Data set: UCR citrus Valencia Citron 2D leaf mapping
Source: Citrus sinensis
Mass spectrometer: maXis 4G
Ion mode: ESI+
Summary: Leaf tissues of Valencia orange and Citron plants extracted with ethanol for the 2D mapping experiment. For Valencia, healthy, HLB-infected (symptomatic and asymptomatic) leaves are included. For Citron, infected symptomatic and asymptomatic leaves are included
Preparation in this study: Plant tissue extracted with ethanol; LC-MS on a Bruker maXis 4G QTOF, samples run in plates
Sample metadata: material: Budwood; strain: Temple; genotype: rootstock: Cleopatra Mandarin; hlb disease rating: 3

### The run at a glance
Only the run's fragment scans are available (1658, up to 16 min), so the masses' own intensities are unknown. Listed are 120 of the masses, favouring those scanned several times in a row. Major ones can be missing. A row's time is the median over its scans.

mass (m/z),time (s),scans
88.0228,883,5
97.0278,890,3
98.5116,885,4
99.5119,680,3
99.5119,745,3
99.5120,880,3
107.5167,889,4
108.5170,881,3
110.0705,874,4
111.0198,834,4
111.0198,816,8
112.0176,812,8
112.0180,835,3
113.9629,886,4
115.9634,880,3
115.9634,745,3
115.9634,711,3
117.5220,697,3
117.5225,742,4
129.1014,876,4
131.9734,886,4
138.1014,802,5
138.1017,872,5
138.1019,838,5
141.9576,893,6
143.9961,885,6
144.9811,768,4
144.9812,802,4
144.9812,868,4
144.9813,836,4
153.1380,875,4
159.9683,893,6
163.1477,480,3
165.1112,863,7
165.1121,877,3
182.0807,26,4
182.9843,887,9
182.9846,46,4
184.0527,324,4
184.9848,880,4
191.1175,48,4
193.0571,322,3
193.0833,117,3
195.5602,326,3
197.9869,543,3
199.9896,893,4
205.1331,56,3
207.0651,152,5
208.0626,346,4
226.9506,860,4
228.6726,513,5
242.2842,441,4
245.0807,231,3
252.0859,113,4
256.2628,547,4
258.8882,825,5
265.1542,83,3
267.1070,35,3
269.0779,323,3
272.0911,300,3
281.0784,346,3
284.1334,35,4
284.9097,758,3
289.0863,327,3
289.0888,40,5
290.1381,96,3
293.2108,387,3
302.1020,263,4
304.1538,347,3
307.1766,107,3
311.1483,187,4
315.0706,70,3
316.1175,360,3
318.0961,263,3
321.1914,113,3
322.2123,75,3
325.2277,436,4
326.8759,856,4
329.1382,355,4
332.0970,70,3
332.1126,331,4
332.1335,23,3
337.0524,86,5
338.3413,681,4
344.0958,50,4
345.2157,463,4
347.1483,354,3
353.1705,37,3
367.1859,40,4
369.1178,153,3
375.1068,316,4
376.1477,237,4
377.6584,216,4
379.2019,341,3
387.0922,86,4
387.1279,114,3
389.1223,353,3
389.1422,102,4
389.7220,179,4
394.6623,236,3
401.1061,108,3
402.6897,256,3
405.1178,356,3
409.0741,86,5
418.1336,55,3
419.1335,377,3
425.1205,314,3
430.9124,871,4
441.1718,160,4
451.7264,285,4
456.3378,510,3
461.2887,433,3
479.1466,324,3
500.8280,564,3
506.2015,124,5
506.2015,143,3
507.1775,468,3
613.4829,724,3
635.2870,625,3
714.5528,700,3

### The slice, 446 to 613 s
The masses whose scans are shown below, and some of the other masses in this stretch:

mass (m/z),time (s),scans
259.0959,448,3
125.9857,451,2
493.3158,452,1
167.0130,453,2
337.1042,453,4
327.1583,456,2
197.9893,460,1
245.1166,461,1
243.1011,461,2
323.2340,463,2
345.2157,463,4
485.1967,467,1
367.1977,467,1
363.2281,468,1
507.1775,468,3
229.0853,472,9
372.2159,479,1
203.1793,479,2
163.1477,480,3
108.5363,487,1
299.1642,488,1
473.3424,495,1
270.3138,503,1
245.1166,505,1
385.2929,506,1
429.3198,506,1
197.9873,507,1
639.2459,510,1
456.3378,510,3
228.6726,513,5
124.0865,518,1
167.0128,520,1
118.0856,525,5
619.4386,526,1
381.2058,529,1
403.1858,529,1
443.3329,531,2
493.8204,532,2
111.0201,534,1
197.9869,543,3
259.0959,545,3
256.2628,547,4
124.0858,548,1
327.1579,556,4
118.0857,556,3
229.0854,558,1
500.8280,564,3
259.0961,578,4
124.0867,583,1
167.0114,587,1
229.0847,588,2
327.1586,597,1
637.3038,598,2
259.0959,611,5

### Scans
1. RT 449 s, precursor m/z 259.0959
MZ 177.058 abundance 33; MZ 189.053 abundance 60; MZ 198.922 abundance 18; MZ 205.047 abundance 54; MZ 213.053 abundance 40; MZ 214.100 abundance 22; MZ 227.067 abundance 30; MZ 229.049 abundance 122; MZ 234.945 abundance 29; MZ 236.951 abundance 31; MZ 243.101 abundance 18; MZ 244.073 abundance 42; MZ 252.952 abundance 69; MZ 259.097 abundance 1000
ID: Ion formula probably C15H15O4+.

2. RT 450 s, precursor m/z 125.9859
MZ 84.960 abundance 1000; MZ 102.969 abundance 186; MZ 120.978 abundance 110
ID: Reads as calcium adduct ion (CaC3H4NO2+).

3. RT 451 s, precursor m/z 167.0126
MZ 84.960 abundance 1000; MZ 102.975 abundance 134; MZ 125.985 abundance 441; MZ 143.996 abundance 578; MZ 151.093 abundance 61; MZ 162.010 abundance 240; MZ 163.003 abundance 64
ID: Reads as inorganic or metal-containing ion.

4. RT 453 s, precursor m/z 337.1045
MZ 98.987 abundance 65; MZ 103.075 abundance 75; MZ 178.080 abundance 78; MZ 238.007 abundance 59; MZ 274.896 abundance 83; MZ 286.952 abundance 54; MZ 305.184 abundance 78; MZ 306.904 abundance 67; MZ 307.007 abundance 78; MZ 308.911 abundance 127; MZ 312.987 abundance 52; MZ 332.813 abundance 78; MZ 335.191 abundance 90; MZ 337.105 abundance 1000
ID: Ion formula C18H18NaO5+; adduct and structure open. This ion alone may not settle the call.

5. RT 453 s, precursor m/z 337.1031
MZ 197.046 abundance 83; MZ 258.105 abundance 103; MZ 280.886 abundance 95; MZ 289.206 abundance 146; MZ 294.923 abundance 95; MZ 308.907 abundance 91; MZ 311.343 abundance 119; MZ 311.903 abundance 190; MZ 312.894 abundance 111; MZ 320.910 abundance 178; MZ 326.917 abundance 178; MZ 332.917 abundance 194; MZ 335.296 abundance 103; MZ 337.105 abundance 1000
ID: Ion formula probably C18H18NaO5+. This ion alone may not settle the call. Much of the strong signal is not assigned to this ion.

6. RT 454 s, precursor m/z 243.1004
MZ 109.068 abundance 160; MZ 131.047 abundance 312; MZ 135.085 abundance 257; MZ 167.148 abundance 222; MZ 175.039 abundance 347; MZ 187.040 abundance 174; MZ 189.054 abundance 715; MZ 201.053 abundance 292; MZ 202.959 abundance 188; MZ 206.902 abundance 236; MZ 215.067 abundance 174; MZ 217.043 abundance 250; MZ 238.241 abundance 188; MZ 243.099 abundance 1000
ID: Ion formula C15H15O3+; adduct and structure open. This scan alone may not settle the call.

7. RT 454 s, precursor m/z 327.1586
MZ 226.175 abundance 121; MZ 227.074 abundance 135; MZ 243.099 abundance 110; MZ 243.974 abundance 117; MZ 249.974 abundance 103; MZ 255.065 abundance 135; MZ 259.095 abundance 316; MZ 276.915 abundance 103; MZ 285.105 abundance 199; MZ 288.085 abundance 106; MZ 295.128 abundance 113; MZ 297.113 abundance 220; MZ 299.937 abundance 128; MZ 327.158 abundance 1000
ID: Ion C20H23O4+, likely [M+H]+ of C20H22O4; structure open.

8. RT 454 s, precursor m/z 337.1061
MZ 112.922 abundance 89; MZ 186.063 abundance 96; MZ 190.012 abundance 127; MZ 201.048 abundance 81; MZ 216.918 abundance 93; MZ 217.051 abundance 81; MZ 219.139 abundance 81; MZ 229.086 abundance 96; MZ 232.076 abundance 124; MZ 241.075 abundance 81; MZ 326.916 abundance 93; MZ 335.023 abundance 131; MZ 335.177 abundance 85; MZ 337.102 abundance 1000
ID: Ion formula probably C18H18NaO5+. This ion alone may not settle the call.

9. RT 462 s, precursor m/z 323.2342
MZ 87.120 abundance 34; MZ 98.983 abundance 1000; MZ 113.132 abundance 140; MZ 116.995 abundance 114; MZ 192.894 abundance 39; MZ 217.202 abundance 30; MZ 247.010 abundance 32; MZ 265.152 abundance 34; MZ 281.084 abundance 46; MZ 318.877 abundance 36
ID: Ion C16H36O4P+, likely [M+H]+ of C16H35O4P; structure open. This scan alone may not settle the call.
Assigned peaks: 113.132: C8H17+; 98.983: H4O4P+
Possible structures for C16H35O4P [M+H]+ (probability): 0.27 Bis(2-ethylhexyl) phosphate, CCCCC(CC)COP(=O)(O)OCC(CC)CCCC; 0.73 other

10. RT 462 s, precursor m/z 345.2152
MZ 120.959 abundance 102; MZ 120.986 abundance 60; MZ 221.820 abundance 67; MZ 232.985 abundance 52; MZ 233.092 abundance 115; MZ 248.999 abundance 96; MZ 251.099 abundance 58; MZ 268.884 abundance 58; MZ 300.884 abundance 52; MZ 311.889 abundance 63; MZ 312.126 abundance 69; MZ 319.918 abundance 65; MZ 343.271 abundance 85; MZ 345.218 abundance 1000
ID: Comes out with scan 9, and together they fit one molecule, C16H35O4P, as [M+H]+ there and [M+Na]+ here. That would make the ion C16H35NaO4P+.

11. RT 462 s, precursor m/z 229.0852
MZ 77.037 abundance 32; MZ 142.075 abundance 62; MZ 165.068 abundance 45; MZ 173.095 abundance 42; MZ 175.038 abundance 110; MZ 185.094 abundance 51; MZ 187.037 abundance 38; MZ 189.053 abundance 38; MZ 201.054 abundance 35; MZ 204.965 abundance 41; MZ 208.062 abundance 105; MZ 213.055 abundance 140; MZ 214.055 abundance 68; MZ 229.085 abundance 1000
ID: Ion formula probably C14H13O3+.

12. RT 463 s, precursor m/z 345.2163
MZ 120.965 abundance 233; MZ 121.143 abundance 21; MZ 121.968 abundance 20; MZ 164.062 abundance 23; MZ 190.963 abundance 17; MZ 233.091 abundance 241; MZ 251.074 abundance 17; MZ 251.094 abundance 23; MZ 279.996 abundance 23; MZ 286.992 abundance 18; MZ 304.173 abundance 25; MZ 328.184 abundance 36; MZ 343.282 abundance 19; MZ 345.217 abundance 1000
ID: Elutes with scan 9, and together they fit one molecule, C16H35O4P, as [M+H]+ there and [M+Na]+ here. The ion is then C16H35NaO4P+.

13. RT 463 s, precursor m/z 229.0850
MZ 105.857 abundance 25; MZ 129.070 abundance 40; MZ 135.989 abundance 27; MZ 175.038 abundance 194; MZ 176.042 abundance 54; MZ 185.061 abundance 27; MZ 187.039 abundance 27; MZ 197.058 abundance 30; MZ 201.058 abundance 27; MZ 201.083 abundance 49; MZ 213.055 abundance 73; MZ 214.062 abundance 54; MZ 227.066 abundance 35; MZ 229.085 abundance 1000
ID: Ion formula probably C14H13O3+.
Assigned peaks: 229.085: C14H13O3+ precursor; 213.055: C13H9O3+ (CH4 lost); 197.058: C13H9O2+ (CH4O lost); 187.039: C11H7O3+ (C3H6 lost); 175.038: C10H7O3+ (C4H6 lost); 129.070: C10H9+ (C4H4O3 lost)
Possible structures (probability): 0.25 Marmesin, CC(C)(O)C1Cc2cc3ccc(=O)oc3cc2O1 as [M+H-H2O]+; 0.09 Seselin, CC1(C)C=Cc2c(ccc3ccc(=O)oc23)O1 as [M+H]+; 0.66 other

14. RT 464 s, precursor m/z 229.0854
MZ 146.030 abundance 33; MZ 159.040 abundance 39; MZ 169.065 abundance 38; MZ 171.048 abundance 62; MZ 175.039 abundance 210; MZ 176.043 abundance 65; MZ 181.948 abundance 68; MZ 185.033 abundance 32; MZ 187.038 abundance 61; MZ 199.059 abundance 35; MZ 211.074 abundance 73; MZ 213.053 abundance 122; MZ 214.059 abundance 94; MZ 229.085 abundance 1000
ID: Ion formula C14H13O3+; adduct and structure open.

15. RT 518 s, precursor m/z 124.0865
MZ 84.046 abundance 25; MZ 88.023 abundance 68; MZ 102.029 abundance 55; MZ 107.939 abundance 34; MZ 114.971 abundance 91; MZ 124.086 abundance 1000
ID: Ion formula C6H10N3+; adduct and structure open. This scan alone may not settle the call.

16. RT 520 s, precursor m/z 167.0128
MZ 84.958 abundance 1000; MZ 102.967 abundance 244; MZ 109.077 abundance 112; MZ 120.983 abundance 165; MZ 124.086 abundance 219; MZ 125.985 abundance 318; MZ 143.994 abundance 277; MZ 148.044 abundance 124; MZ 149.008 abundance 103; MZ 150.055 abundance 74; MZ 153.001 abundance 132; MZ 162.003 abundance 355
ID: Reads as inorganic or metal-containing ion.

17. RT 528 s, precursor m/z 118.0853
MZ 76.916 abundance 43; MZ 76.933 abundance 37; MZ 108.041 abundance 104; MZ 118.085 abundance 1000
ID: Ion formula C5H12NO2+; adduct and structure open. This scan alone may not settle the call.

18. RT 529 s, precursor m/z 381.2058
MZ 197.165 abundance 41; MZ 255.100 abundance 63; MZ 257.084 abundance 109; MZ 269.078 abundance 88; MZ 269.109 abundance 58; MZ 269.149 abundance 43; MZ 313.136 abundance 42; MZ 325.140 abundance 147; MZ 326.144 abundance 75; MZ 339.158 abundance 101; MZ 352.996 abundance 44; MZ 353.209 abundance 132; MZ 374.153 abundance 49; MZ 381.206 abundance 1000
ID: Ion C24H29O4+, likely [M+H]+ of C24H28O4; structure open.

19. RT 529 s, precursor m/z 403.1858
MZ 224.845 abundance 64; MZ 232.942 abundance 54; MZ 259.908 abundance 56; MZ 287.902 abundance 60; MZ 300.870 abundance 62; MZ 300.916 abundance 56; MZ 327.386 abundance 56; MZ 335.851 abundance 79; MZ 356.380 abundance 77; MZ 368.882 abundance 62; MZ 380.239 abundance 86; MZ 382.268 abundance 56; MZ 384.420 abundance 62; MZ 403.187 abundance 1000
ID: Comes out with scan 18, and together they fit one molecule, C24H28O4, as [M+H]+ there and [M+Na]+ here. The ion is then C24H28NaO4+.

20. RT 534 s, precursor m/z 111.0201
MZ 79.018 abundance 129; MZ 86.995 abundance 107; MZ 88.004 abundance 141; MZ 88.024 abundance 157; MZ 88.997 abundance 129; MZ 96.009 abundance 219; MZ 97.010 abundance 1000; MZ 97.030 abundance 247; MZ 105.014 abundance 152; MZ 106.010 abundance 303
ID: Small ions: 96.009 C4H2NO2+.

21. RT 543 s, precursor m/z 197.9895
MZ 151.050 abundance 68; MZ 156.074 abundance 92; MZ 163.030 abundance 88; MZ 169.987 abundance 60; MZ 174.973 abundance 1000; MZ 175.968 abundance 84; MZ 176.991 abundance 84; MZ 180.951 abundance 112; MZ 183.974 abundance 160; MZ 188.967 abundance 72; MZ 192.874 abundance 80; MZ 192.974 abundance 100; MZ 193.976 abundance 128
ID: Reads as inorganic or metal-containing ion. This scan alone may not settle the call.

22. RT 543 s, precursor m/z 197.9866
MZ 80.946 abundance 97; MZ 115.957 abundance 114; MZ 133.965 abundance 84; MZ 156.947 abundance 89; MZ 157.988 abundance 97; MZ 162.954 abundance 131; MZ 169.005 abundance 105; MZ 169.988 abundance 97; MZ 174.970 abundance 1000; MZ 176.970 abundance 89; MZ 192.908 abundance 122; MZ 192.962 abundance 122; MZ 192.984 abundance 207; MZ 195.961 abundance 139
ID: Reads as inorganic or metal-containing ion. This scan alone may not settle the call.

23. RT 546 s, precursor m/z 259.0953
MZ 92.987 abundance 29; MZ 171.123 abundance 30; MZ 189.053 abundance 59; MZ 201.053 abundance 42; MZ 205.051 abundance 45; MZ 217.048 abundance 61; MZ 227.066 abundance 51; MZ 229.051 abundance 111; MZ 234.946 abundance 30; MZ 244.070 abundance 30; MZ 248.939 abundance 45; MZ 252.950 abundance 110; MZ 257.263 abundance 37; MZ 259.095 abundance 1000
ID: Ion formula probably C15H15O4+.

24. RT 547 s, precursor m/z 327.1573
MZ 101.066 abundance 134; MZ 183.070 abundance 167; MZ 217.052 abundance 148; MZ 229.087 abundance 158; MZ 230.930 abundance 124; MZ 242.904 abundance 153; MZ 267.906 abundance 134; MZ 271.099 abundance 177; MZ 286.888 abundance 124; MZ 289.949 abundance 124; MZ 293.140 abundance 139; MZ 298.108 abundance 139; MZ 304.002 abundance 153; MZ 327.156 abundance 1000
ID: Ion formula probably C20H23O4+. This scan alone may not settle the call. Much of the strong signal is not assigned to this ion.

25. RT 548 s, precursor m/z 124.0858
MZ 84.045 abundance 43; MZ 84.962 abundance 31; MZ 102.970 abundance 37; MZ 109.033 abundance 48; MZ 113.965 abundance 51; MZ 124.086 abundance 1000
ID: Ion formula probably C6H10N3+. This scan alone may not settle the call.

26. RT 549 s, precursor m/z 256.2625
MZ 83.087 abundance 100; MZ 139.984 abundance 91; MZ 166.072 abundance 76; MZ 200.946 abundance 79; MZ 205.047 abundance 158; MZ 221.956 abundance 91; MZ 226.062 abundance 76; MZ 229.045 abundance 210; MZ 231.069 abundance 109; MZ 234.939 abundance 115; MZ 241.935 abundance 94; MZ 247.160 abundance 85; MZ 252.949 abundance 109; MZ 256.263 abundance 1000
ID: Ion formula probably C16H34NO+. This scan alone may not settle the call.

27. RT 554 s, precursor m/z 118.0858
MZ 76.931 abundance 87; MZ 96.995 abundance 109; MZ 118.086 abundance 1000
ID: Ion formula C5H12NO2+; adduct and structure open. This scan alone may not settle the call.

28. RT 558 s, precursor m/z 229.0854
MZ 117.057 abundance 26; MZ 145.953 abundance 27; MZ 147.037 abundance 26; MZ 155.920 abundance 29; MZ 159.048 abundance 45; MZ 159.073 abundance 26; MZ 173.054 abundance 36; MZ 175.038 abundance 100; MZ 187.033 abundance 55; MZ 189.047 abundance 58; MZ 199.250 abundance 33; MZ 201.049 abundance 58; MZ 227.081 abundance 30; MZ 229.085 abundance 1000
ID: Ion formula probably C14H13O3+.

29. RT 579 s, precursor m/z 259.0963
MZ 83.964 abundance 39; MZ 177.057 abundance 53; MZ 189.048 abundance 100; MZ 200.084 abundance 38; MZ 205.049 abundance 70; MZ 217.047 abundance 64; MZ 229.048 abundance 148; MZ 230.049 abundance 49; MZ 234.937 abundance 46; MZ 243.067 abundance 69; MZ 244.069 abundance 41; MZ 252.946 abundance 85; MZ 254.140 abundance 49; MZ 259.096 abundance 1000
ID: Ion formula C15H15O4+; adduct and structure open.

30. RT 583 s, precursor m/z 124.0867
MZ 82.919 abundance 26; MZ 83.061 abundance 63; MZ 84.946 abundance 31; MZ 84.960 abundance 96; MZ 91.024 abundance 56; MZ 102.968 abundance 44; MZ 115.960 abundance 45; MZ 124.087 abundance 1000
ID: Ion formula probably C6H10N3+.

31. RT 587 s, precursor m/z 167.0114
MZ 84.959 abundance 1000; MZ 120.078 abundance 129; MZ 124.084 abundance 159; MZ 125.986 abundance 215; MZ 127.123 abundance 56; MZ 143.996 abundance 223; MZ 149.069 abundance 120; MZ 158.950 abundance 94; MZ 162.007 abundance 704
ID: Reads as calcium adduct ion (CaC5H7N2O2+). This scan alone may not settle the call.

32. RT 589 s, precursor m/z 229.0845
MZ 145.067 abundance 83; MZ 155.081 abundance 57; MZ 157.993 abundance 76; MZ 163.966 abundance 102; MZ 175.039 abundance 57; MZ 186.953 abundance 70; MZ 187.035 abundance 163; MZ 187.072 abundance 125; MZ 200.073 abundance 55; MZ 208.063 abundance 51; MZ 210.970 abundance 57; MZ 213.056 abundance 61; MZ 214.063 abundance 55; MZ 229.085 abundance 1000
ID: Ion formula C14H13O3+; adduct and structure open. This scan alone may not settle the call.

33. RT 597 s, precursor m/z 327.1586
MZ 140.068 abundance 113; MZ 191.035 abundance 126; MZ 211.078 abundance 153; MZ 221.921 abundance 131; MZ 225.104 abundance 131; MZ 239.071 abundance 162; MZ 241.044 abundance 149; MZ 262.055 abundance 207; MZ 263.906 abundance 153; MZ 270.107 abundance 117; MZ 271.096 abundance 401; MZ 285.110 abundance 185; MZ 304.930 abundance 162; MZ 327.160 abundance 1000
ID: Ion formula probably C20H23O4+.

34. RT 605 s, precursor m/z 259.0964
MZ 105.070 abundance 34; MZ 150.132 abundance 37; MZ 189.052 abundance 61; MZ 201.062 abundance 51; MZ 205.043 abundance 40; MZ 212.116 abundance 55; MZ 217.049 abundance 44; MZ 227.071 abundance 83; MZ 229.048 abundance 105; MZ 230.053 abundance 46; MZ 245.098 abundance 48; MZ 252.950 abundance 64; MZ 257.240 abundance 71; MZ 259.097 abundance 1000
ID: Ion formula C15H15O4+; adduct and structure open.

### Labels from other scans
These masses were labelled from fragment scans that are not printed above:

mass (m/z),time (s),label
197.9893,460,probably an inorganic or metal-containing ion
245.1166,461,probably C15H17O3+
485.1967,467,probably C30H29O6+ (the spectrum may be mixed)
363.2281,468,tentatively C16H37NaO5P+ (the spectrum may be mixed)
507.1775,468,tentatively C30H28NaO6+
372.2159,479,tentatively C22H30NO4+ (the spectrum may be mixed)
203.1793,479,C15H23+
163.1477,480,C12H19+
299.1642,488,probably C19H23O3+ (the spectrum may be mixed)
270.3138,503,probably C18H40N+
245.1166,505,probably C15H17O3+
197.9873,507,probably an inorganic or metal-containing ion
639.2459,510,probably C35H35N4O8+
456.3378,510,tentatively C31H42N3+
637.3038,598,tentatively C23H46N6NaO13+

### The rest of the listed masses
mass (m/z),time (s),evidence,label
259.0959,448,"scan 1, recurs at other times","tentatively C15H15O4+ (perhaps background, or a peak's tail)"
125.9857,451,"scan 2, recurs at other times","probably a calcium adduct ion (perhaps background, or a peak's tail)"
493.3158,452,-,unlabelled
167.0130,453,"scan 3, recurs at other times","probably an inorganic or metal-containing ion (perhaps background, or a peak's tail)"
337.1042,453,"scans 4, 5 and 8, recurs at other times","probably C18H18NaO5+ (perhaps background, or a peak's tail)"
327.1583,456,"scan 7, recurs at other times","probably C20H22O4 [M+H]+ (perhaps background, or a peak's tail)"
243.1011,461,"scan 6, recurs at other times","probably C15H15O3+ (perhaps background, or a peak's tail)"
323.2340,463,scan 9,probably C16H35O4P [M+H]+
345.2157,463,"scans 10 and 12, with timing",probably [M+Na]+ of the molecule that gives 323.2340 (C16H35O4P)
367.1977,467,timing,probably [M+2Na-H]+ of the molecule that gives 323.2340 (C16H35O4P)
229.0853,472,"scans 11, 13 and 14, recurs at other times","tentatively C14H13O3+ (perhaps background, or a peak's tail)"
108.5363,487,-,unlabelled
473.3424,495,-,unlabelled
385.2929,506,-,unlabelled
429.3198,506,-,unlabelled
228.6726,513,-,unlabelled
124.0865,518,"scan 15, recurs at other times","probably C6H10N3+ (perhaps background, or a peak's tail)"
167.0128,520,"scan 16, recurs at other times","probably an inorganic or metal-containing ion (perhaps background, or a peak's tail)"
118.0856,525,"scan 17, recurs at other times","probably C5H12NO2+ (perhaps background, or a peak's tail)"
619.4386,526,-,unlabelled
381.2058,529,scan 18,probably C24H28O4 [M+H]+
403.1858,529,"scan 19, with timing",probably [M+Na]+ of the molecule that gives 381.2058 (C24H28O4)
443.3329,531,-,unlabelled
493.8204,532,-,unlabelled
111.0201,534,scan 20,unlabelled
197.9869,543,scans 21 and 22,probably an inorganic or metal-containing ion
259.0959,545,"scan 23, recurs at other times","tentatively C15H15O4+ (perhaps background, or a peak's tail)"
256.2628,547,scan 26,tentatively C16H34NO+
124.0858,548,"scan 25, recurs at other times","tentatively C6H10N3+ (perhaps background, or a peak's tail)"
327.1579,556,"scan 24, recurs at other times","tentatively C20H23O4+ (the spectrum may be mixed) (perhaps background, or a peak's tail)"
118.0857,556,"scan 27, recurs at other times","probably C5H12NO2+ (perhaps background, or a peak's tail)"
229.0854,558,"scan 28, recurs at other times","tentatively C14H13O3+ (perhaps background, or a peak's tail)"
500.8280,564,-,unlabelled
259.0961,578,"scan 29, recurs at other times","probably C15H15O4+ (perhaps background, or a peak's tail)"
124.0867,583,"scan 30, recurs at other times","tentatively C6H10N3+ (perhaps background, or a peak's tail)"
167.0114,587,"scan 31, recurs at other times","probably a calcium adduct ion (perhaps background, or a peak's tail)"
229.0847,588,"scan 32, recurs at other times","probably C14H13O3+ (perhaps background, or a peak's tail)"
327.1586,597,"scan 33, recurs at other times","tentatively C20H23O4+ (perhaps background, or a peak's tail)"
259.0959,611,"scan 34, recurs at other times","probably C15H15O4+ (perhaps background, or a peak's tail)"

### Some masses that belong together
- At 463 s, 3 masses probably come from one molecule, C16H35O4P: 323.2340 [M+H]+, 345.2157 [M+Na]+ and 367.1977 [M+2Na-H]+.
- At 529 s, 2 masses probably come from one molecule, C24H28O4: 381.2058 [M+H]+ and 403.1858 [M+Na]+.